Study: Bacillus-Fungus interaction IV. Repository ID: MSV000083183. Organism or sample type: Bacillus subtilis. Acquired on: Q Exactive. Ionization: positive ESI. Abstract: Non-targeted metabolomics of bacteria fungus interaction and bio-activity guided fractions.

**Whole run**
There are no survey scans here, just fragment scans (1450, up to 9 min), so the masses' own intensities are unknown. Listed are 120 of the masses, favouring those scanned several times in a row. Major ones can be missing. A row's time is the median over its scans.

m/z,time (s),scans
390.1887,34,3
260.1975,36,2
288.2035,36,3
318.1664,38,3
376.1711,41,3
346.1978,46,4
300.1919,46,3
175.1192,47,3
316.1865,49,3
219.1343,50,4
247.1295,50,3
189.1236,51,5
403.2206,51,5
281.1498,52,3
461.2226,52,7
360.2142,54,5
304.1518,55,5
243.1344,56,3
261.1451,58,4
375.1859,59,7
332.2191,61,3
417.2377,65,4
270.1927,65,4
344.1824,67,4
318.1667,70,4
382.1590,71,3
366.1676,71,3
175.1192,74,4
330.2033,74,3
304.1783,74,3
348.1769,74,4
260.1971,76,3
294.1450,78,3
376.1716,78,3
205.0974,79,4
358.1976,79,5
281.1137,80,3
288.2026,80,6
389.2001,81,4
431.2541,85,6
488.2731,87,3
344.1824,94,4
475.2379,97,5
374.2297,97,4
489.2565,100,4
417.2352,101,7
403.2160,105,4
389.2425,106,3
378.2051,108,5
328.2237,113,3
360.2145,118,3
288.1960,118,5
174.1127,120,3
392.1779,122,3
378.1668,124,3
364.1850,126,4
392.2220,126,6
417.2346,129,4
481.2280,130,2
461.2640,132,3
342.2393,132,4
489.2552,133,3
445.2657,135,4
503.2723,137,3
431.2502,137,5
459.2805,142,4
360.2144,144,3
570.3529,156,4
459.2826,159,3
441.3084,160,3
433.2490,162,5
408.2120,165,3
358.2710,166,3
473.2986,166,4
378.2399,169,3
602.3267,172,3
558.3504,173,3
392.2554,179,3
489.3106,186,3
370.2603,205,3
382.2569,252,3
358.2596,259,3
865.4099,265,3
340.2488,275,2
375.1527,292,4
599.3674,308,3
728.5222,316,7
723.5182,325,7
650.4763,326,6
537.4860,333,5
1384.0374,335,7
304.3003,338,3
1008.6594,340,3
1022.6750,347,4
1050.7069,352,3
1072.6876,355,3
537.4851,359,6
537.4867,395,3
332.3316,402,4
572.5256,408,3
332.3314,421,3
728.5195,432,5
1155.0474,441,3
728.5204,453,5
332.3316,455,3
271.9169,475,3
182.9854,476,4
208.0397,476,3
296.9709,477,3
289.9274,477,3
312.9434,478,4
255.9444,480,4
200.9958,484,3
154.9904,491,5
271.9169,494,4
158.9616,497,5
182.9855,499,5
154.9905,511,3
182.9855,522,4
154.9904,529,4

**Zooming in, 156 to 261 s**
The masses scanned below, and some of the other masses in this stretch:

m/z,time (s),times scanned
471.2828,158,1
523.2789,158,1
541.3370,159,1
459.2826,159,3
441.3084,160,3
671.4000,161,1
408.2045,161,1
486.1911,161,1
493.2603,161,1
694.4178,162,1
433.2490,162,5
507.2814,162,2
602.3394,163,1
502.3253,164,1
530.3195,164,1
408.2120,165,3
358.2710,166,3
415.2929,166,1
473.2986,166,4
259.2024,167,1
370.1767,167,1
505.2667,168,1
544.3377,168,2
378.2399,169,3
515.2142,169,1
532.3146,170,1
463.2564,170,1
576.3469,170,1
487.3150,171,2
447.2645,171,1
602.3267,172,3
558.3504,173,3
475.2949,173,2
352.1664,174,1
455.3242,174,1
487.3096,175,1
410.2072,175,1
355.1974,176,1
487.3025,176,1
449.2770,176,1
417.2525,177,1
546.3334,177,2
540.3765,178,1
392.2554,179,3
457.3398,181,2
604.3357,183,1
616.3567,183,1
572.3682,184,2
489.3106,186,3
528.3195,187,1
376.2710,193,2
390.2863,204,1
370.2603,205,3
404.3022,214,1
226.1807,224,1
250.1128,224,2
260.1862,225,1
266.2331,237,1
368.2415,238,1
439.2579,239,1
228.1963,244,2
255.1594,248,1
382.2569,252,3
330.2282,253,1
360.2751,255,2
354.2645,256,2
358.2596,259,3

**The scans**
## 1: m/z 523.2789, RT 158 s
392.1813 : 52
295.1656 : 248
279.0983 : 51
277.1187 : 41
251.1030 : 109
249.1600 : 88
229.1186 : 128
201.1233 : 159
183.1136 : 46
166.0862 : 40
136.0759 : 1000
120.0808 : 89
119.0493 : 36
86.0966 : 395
Likely formula C25H38N4O8 ([M+H]+, ion C25H39N4O8+). Confidence 0.89.
Peak formulas, by exact mass:
86.0966: C5H12N+
120.0808: C8H10N+
136.0759: C8H10NO+
183.1136: C9H15N2O2+
201.1233: C9H17N2O3+
229.1186: C10H17N2O4+
249.1600: C14H21N2O2+
251.1030: C12H15N2O4+
277.1187: C14H17N2O4+
279.0983: C13H15N2O5+
295.1656: C15H23N2O4+
392.1813: C19H26N3O6+

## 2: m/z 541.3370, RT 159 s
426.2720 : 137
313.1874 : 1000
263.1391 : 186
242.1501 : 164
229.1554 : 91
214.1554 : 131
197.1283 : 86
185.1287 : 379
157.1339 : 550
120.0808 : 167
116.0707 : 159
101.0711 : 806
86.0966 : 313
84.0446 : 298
Tentative composition C25H45N6O7+. This scan alone may not settle the call. Confidence 0.67.
Peak formulas, by exact mass:
84.0446: C4H6NO+
86.0966: C5H12N+
101.0711: C4H9N2O+
116.0707: C5H10NO2+
120.0808: C8H10N+
157.1339: C8H17N2O+
185.1287: C9H17N2O2+
197.1283: C10H17N2O2+
214.1554: C10H20N3O2+
229.1554: C11H21N2O3+
242.1501: C11H20N3O3+
263.1391: C14H19N2O3+
313.1874: C14H25N4O4+
426.2720: C20H36N5O5+

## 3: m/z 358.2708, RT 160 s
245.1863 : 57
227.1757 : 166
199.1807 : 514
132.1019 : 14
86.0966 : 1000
Likely formula C18H35N3O4 ([M+H]+, ion C18H36N3O4+). Confidence 0.99.
Peak formulas, by exact mass:
86.0966: C5H12N+
199.1807: C11H23N2O+
227.1757: C12H23N2O2+
245.1863: C12H25N2O3+
Ranked candidates for C18H35N3O4 [M+H]+:
Leu-leu-leu, CC(C)CC(N)C(=O)NC(CC(C)C)C(=O)NC(CC(C)C)C(=O)O 15%
Ile-Ile-Ile, CCC(C)C(N)C(=O)NC(C(=O)NC(C(=O)O)C(C)CC)C(C)CC 4%
not listed 81%

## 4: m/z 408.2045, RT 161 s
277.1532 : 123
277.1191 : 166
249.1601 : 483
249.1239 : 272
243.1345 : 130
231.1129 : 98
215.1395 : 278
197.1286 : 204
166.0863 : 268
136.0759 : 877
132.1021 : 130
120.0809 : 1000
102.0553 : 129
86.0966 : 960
Tentative formulas, best first: C20H31N3O4P+, score 0.21. Fragments with one fitting formula: 136.0759 C8H10NO+, 132.1021 C6H14NO2+, 120.0809 C8H10N+, 102.0553 C4H8NO2+, 86.0966 C5H12N+.

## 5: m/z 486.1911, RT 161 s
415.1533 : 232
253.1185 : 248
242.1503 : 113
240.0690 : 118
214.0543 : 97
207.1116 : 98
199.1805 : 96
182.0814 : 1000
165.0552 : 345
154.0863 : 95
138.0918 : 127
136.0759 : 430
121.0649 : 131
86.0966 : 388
Tentative composition C21H32N3O8S+. Confidence 0.63.
Peak formulas, by exact mass:
86.0966: C5H12N+
121.0649: C8H9O+
136.0759: C8H10NO+
138.0918: C8H12NO+
154.0863: C8H12NO2+
165.0552: C9H9O3+
182.0814: C9H12NO3+
199.1805: C11H23N2O+
214.0543: C9H12NO3S+
240.0690: C11H14NO3S+
242.1503: C11H20N3O3+
253.1185: C12H17N2O4+
415.1533: C18H27N2O7S+ (loss of C3H5NO)

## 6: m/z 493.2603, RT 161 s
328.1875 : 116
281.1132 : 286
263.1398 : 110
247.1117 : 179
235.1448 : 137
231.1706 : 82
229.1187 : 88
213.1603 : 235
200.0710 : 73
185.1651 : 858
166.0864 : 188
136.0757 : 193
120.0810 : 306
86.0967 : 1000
Fragments with one fitting formula: 120.0810 C8H10N+, 86.0967 C5H12N+.

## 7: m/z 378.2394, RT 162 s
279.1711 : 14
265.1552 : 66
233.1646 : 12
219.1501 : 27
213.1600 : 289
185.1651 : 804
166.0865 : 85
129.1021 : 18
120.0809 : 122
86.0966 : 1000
Tentatively Ile-Val-Phe, CCC(C)C(N)C(=O)NC(C(=O)NC(Cc1ccccc1)C(=O)O)C(C)C or a related isomer (C20H31N3O4, [M+H]+). Confidence 0.52.
Peak formulas, by exact mass:
86.0966: C5H12N+
120.0809: C8H10N+
166.0865: C9H12NO2+
185.1651: C10H21N2O+
213.1600: C11H21N2O2+
265.1552: C14H21N2O3+
Ranked candidates for C20H31N3O4 [M+H]+:
Ile-Val-Phe, CCC(C)C(N)C(=O)NC(C(=O)NC(Cc1ccccc1)C(=O)O)C(C)C 13%
Leu-Val-Phe, CC(C)CC(N)C(=O)NC(C(=O)NC(Cc1ccccc1)C(=O)O)C(C)C 10%
Val-Leu-Phe, CC(C)CC(NC(=O)C(N)C(C)C)C(=O)NC(Cc1ccccc1)C(=O)O 7%
Val-Ile-Phe, CCC(C)C(NC(=O)C(N)C(C)C)C(=O)NC(Cc1ccccc1)C(=O)O 6%
not listed 64%

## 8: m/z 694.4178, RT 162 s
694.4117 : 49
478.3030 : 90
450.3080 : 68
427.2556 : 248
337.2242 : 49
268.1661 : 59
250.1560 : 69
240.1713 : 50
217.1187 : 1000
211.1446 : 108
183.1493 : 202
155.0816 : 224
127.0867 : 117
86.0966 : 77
Tentative composition C33H56N7O9+. Confidence 0.63.
Peak formulas, by exact mass:
86.0966: C5H12N+
127.0867: C6H11N2O+
155.0816: C7H11N2O2+
183.1493: C10H19N2O+
211.1446: C11H19N2O2+
217.1187: C9H17N2O4+
240.1713: C12H22N3O2+
250.1560: C13H20N3O2+
268.1661: C13H22N3O3+
427.2556: C20H35N4O6+
694.4117: C33H56N7O9+ precursor

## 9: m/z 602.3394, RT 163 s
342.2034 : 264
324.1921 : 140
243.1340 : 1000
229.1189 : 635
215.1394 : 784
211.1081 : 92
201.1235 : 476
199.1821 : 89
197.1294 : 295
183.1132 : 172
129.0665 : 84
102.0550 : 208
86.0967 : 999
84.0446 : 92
Likely formula C27H47N5O10 ([M+H]+, ion C27H48N5O10+). Confidence 0.98.
Peak formulas, by exact mass:
84.0446: C4H6NO+
86.0967: C5H12N+
102.0550: C4H8NO2+
129.0665: C5H9N2O2+
183.1132: C9H15N2O2+
197.1294: C10H17N2O2+
201.1235: C9H17N2O3+
211.1081: C10H15N2O3+
215.1394: C10H19N2O3+
229.1189: C10H17N2O4+
243.1340: C11H19N2O4+
324.1921: C16H26N3O4+
342.2034: C16H28N3O5+

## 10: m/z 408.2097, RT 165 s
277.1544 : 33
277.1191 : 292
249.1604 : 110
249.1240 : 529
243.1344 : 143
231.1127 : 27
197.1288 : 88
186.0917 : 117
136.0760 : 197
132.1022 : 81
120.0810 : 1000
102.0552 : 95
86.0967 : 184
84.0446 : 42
Fragments with one fitting formula: 136.0760 C8H10NO+, 132.1022 C6H14NO2+, 120.0810 C8H10N+, 102.0552 C4H8NO2+, 86.0967 C5H12N+.

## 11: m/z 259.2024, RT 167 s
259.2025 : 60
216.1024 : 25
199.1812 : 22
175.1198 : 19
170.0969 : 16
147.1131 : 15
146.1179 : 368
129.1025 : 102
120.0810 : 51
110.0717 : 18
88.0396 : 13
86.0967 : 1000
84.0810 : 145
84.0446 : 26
Tentatively Leu-leu-ome, COC(=O)C(CC(C)C)NC(=O)C(N)CC(C)C or a related isomer (C13H26N2O3, [M+H]+). Confidence 0.51.
Peak formulas, by exact mass:
84.0810: C5H10N+
86.0967: C5H12N+
120.0810: C8H10N+
129.1025: C6H13N2O+
146.1179: C7H16NO2+
259.2025: C13H27N2O3+ precursor

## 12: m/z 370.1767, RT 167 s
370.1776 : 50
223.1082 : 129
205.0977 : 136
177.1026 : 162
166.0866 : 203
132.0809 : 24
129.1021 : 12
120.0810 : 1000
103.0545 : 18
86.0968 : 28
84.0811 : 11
[M+H]+ of C20H23N3O4; probably Phe-Gly-Phe, NC(Cc1ccccc1)C(=O)NCC(=O)NC(Cc1ccccc1)C(=O)O or a near isomer. Confidence 0.77.
Peak formulas, by exact mass:
120.0810: C8H10N+
166.0866: C9H12NO2+
177.1026: C10H13N2O+
205.0977: C11H13N2O2+
223.1082: C11H15N2O3+
370.1776: C20H24N3O4+ precursor

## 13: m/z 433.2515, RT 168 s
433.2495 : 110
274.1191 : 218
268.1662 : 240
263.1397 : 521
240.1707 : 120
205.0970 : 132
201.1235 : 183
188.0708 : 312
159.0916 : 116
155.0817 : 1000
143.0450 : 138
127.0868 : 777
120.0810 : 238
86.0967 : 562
Fragments with one fitting formula: 159.0916 C10H11N2+, 155.0817 C7H11N2O2+, 143.0450 C5H7N2O3+, 127.0868 C6H11N2O+, 120.0810 C8H10N+, 86.0967 C5H12N+.

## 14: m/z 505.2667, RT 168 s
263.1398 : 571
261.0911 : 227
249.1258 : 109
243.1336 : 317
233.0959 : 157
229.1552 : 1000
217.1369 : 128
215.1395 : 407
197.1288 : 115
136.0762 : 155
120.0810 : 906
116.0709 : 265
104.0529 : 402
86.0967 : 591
Tentative composition C25H37N4O7+. Confidence 0.51.
Peak formulas, by exact mass:
86.0967: C5H12N+
116.0709: C5H10NO2+
120.0810: C8H10N+
136.0762: C8H10NO+
197.1288: C10H17N2O2+
215.1395: C10H19N2O3+
229.1552: C11H21N2O3+
233.0959: C17H13O+
243.1336: C11H19N2O4+
249.1258: C16H15N3+•
261.0911: C18H13O2+
263.1398: C14H19N2O3+

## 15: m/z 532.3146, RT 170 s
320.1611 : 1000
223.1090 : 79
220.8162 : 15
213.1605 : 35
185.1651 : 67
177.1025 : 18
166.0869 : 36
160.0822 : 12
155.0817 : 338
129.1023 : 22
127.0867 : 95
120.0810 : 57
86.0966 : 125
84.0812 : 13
Likely formula C27H41N5O6 ([M+H]+, ion C27H42N5O6+). Confidence 0.84.
Peak formulas, by exact mass:
86.0966: C5H12N+
120.0810: C8H10N+
127.0867: C6H11N2O+
155.0817: C7H11N2O2+
185.1651: C10H21N2O+
223.1090: C11H15N2O3+
320.1611: C16H22N3O4+

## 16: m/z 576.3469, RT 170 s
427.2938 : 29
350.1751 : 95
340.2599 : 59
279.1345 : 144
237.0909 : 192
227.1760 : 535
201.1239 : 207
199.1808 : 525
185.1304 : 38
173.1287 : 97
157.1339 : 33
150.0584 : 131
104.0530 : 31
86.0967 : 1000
Likely formula C26H49N5O7S ([M+H]+, ion C26H50N5O7S+). Confidence 0.83.
Peak formulas, by exact mass:
86.0967: C5H12N+
150.0584: C5H12NO2S+
173.1287: C8H17N2O2+
199.1808: C11H23N2O+
201.1239: C9H17N2O3+
227.1760: C12H23N2O2+
279.1345: C14H19N2O4+
340.2599: C18H34N3O3+
350.1751: C14H28N3O5S+

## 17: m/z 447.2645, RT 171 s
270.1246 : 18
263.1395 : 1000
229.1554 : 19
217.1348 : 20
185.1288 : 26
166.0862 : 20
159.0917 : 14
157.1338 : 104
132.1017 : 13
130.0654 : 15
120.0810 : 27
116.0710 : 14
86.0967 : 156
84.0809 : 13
Tentative formulas, best first: C28H35N2O3+, score 0.77. Top candidate: [M+H]+ of C28H34N2O3. Assuming C28H35N2O3+: peaks explained: 263.1395 C14H19N2O3+, 157.1338 C8H17N2O+, 86.0967 C5H12N+.

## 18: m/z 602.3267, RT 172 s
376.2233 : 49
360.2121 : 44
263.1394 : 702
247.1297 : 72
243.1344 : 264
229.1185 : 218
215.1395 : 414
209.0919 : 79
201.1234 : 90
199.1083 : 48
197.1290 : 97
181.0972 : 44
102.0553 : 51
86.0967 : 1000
Fragments with one fitting formula: 102.0553 C4H8NO2+, 86.0967 C5H12N+.

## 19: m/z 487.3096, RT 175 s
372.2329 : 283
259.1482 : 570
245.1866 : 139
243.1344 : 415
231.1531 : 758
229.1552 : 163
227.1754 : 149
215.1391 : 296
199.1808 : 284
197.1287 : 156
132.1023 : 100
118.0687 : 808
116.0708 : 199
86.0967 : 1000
Fragments with one fitting formula: 132.1023 C6H14NO2+, 116.0708 C5H10NO2+, 86.0967 C5H12N+.

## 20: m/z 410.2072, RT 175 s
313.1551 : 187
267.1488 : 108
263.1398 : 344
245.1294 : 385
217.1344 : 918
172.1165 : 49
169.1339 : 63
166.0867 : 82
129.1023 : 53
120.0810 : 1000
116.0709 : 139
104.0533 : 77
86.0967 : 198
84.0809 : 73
Tentatively Pro-Phe-Phe, O=C(O)C(Cc1ccccc1)NC(=O)C(Cc1ccccc1)NC(=O)C1CCCN1 or a related isomer (C23H27N3O4, [M+H]+). Confidence 0.66.
Peak formulas, by exact mass:
84.0809: C5H10N+
86.0967: C5H12N+
116.0709: C5H10NO2+
120.0810: C8H10N+
129.1023: C6H13N2O+
166.0867: C9H12NO2+
169.1339: C9H17N2O+
217.1344: C13H17N2O+
245.1294: C14H17N2O2+
263.1398: C14H19N2O3+
267.1488: C17H19N2O+
313.1551: C18H21N2O3+ (loss of C5H7NO)

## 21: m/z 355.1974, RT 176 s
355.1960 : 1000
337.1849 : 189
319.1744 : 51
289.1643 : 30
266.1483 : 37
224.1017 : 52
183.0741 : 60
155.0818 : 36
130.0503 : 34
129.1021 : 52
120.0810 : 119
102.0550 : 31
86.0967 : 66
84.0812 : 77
Tentative composition C14H28N4NaO5+. Confidence 0.73.
Peak formulas, by exact mass:
84.0812: C5H10N+
86.0967: C5H12N+
102.0550: C4H8NO2+
120.0810: C8H10N+
129.1021: C6H13N2O+
130.0503: C5H8NO3+
155.0818: C7H11N2O2+
183.0741: C6H12N2NaO3+
224.1017: C8H15N3NaO3+
266.1483: C11H21N3NaO3+ (loss of C3H7NO2)
337.1849: C14H26N4NaO4+ (loss of H2O)
355.1960: C14H28N4NaO5+ precursor

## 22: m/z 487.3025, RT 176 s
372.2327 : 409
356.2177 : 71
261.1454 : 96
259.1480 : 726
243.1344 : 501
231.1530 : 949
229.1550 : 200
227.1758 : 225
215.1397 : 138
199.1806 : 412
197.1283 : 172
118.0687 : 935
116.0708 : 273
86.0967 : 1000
Fragments with one fitting formula: 116.0708 C5H10NO2+, 86.0967 C5H12N+.

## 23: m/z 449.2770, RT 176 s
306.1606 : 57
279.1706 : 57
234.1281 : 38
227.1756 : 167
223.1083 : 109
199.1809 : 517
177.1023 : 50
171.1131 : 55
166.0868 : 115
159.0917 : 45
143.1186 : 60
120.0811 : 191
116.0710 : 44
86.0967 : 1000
Tentatively CC(C)CC(N)C(=O)NC(CC(C)C)C(=O)NCC(=O)NC(Cc1ccccc1)C(=O)O or a related isomer (C23H36N4O5, [M+H]+). Confidence 0.52.
Peak formulas, by exact mass:
86.0967: C5H12N+
116.0710: C5H10NO2+
120.0811: C8H10N+
143.1186: C7H15N2O+
159.0917: C10H11N2+
166.0868: C9H12NO2+
171.1131: C8H15N2O2+
177.1023: C10H13N2O+
199.1809: C11H23N2O+
223.1083: C11H15N2O3+
227.1756: C12H23N2O2+
279.1706: C15H23N2O3+

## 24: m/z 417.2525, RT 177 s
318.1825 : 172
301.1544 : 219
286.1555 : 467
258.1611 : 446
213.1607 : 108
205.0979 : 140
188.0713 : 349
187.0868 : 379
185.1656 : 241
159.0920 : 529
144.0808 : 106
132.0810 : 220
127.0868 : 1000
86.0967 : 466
Tentatively CC(C)CC(NC(=O)C(N)C(C)C)C(=O)NC(Cc1c[nH]c2ccccc12)C(=O)O or a related isomer (C22H32N4O4, [M+H]+). Confidence 0.52. Class: Polypeptides.
Peak formulas, by exact mass:
86.0967: C5H12N+
127.0868: C6H11N2O+
132.0810: C9H10N+
144.0808: C10H10N+
159.0920: C10H11N2+
185.1656: C10H21N2O+
187.0868: C11H11N2O+
188.0713: C11H10NO2+
205.0979: C11H13N2O2+
213.1607: C11H21N2O2+
258.1611: C15H20N3O+
286.1555: C16H20N3O2+
301.1544: C17H21N2O3+
318.1825: C17H24N3O3+ (loss of C5H9NO)

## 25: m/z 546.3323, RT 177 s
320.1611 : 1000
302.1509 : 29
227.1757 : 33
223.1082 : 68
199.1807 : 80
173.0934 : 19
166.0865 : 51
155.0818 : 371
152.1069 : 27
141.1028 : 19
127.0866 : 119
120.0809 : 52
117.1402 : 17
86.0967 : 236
Tentative composition C25H46N5O8+. What was isolated is the M+2 isotope of that ion. Confidence 0.55.

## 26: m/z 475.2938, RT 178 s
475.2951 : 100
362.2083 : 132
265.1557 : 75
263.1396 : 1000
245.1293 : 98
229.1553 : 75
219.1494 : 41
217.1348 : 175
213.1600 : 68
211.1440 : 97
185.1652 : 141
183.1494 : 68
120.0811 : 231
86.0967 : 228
Tentative composition C25H39N4O5+. Confidence 0.59.
Peak formulas, by exact mass:
86.0967: C5H12N+
120.0811: C8H10N+
183.1494: C10H19N2O+
185.1652: C10H21N2O+
211.1440: C11H19N2O2+
213.1600: C11H21N2O2+
217.1348: C13H17N2O+
219.1494: C13H19N2O+
229.1553: C11H21N2O3+
245.1293: C14H17N2O2+
263.1396: C14H19N2O3+
265.1557: C14H21N2O3+
362.2083: C19H28N3O4+
475.2951: C25H39N4O5+ precursor

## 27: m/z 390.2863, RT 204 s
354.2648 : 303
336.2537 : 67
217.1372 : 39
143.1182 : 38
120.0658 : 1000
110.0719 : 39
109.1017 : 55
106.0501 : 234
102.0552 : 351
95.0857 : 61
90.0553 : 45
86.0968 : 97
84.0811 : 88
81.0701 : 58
Tentative composition C20H40NO6+. Confidence 0.61.
Peak formulas, by exact mass:
81.0701: C6H9+
84.0811: C5H10N+
86.0968: C5H12N+
90.0553: C3H8NO2+
95.0857: C7H11+
102.0552: C4H8NO2+
106.0501: C3H8NO3+
109.1017: C8H13+
120.0658: C4H10NO3+
336.2537: C20H34NO3+ (loss of 3 H2O)
354.2648: C20H36NO4+ (loss of 2 H2O)
Ranked candidates for C20H39NO6 [M+H]+:
CC(O)C(NC(=O)CCCCCCCC(O)CCCCCCCO)C(=O)O (in silico) 8%
CC(O)C(NC(=O)CCCCCCCCC(O)CCCCCCO)C(=O)O (in silico) 4%
CC(O)C(NC(=O)CC(O)CCCCCCCCCCCCCO)C(=O)O (in silico) 3%
not listed 85%

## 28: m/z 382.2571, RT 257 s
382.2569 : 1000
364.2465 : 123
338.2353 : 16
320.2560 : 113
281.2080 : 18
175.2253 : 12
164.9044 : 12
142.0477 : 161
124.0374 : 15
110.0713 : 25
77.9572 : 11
Likely formula C19H37NO5 ([M+Na]+, ion C19H37NNaO5+). Confidence 0.98. Class: Carboxylic acids and derivatives.
Peak formulas, by exact mass:
124.0374: C4H7NNaO2+
142.0477: C4H9NNaO3+
281.2080: C15H30NaO3+
320.2560: C18H35NNaO2+ (loss of CH2O3)
364.2465: C19H35NNaO4+ (loss of H2O)
382.2569: C19H37NNaO5+ precursor
Ranked candidates for C19H37NO5 [M+Na]+:
CCCCCCCCCCCCC(O)CC(=O)NC(C(=O)O)C(C)O (in silico) 14%
not listed 86%

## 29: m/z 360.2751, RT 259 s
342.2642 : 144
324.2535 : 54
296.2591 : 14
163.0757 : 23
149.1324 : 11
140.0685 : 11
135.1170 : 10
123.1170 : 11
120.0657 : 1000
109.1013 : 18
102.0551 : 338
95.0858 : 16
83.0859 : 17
Comes out with scan 28, and the two masses fit one molecule, C19H37NO5, as [M+Na]+ there and [M+H]+ here. The ion is then C19H38NO5+.
Peak formulas, by exact mass:
102.0551: C4H8NO2+
120.0657: C4H10NO3+
324.2535: C19H34NO3+ (loss of 2 H2O)
342.2642: C19H36NO4+ (loss of H2O)
Ranked candidates for C19H37NO5 [M+H]+:
CC(O)C(NC(=O)CCCCCCCCCCCCCCO)C(=O)O (in silico) 9%
CCCCCCCCCCCCC(O)CC(=O)NC(C(=O)O)C(C)O (in silico) 5%
4-hydroxy-2-(3-hydroxypentadecanoylamino)butanoic acid, CCCCCCCCCCCCC(O)CC(=O)NC(CCO)C(=O)O (in silico) 3%
not listed 83%

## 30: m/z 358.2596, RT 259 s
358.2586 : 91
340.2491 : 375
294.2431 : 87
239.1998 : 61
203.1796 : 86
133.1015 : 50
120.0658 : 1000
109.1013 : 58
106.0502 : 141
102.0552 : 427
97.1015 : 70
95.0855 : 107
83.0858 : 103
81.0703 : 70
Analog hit: Thr-C12:0 | CCCCCCCCCCCC(=O)NC(C(=O)O)C(C)O | [M+H]+ | delta +56.0262 | +C3H4O. (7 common, 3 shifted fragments) Likely C19H35NO5, observed as [M+H]+. The formula is firmer than the structure.
Peak formulas, by exact mass:
81.0703: C6H9+
83.0858: C6H11+
95.0855: C7H11+
97.1015: C7H13+
102.0552: C4H8NO2+
109.1013: C8H13+
120.0658: C4H10NO3+
239.1998: C15H27O2+
294.2431: C18H32NO2+ (loss of CH2O2 + H2O)
340.2491: C19H34NO4+ (loss of H2O)
358.2586: C19H36NO5+ precursor

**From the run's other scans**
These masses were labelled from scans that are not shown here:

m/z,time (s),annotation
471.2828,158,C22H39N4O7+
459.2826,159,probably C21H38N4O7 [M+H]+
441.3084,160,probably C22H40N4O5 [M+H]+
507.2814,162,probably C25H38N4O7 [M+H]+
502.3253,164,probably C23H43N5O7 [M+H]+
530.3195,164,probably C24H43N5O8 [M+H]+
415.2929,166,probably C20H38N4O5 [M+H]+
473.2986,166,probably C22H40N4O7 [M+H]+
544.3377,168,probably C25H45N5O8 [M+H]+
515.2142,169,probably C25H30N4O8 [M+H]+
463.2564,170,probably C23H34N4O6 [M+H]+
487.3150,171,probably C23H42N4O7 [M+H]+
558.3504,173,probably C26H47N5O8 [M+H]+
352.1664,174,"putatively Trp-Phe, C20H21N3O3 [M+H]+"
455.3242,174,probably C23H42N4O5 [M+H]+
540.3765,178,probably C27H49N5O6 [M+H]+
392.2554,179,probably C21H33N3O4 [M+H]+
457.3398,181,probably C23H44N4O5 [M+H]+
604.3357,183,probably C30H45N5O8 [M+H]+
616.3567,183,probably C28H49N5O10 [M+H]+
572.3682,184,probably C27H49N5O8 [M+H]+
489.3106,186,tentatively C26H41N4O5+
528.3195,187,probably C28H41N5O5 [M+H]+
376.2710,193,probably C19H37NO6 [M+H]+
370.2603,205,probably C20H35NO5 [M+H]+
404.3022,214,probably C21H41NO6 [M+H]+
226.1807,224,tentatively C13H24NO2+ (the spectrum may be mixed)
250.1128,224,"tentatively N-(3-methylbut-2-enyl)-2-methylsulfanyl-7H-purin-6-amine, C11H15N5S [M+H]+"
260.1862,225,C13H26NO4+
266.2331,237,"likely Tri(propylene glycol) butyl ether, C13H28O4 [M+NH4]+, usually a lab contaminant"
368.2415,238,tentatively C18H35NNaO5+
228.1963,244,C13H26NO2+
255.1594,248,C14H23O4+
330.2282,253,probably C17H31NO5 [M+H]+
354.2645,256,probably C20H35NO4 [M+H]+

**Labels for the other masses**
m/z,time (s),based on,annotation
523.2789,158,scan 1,probably C25H38N4O8 [M+H]+
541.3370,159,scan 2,tentatively C25H45N6O7+
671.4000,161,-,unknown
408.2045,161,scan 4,unknown
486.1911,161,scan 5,tentatively C21H32N3O8S+
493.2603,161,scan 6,unknown
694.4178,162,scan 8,tentatively C33H56N7O9+
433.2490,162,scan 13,unknown
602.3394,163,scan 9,probably C27H47N5O10 [M+H]+
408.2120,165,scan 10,unknown
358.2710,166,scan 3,probably C18H35N3O4 [M+H]+
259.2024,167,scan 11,"tentatively Leu-leu-ome or an isomer, C13H26N2O3 [M+H]+"
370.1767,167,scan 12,"likely Phe-Gly-Phe or an isomer, C20H23N3O4 [M+H]+"
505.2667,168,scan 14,tentatively C25H37N4O7+
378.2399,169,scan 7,"tentatively Ile-Val-Phe or an isomer, C20H31N3O4 [M+H]+"
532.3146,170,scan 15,probably C27H41N5O6 [M+H]+
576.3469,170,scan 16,probably C26H49N5O7S [M+H]+
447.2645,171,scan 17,unknown
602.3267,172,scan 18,unknown
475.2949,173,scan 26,tentatively C25H39N4O5+
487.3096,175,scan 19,unknown
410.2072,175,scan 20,"tentatively Pro-Phe-Phe or an isomer, C23H27N3O4 [M+H]+"
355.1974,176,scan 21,tentatively C14H28N4NaO5+
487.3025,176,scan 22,unknown
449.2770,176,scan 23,"tentatively CC(C)CC(N)C(=O)NC(CC(C)C)C(=O)NCC(=O)NC(Cc1ccccc1)C(=O)O or an isomer, C23H36N4O5 [M+H]+"
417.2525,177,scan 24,"tentatively CC(C)CC(NC(=O)C(N)C(C)C)C(=O)NC(Cc1c[nH]c2ccccc12)C(=O)O or an isomer, C22H32N4O4 [M+H]+"
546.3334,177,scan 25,perhaps an isotope peak of C25H46N5O8+
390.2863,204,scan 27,tentatively C20H40NO6+
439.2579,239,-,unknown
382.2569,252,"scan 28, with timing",probably [M+Na]+ of the molecule that gives 360.2751 (C19H37NO5)
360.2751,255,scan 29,probably C19H37NO5 [M+H]+
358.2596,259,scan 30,probably C19H35NO5 [M+H]+

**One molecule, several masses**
- At 255 s, 2 masses probably come from one molecule, C19H37NO5: 360.2751 [M+H]+ and 382.2569 [M+Na]+.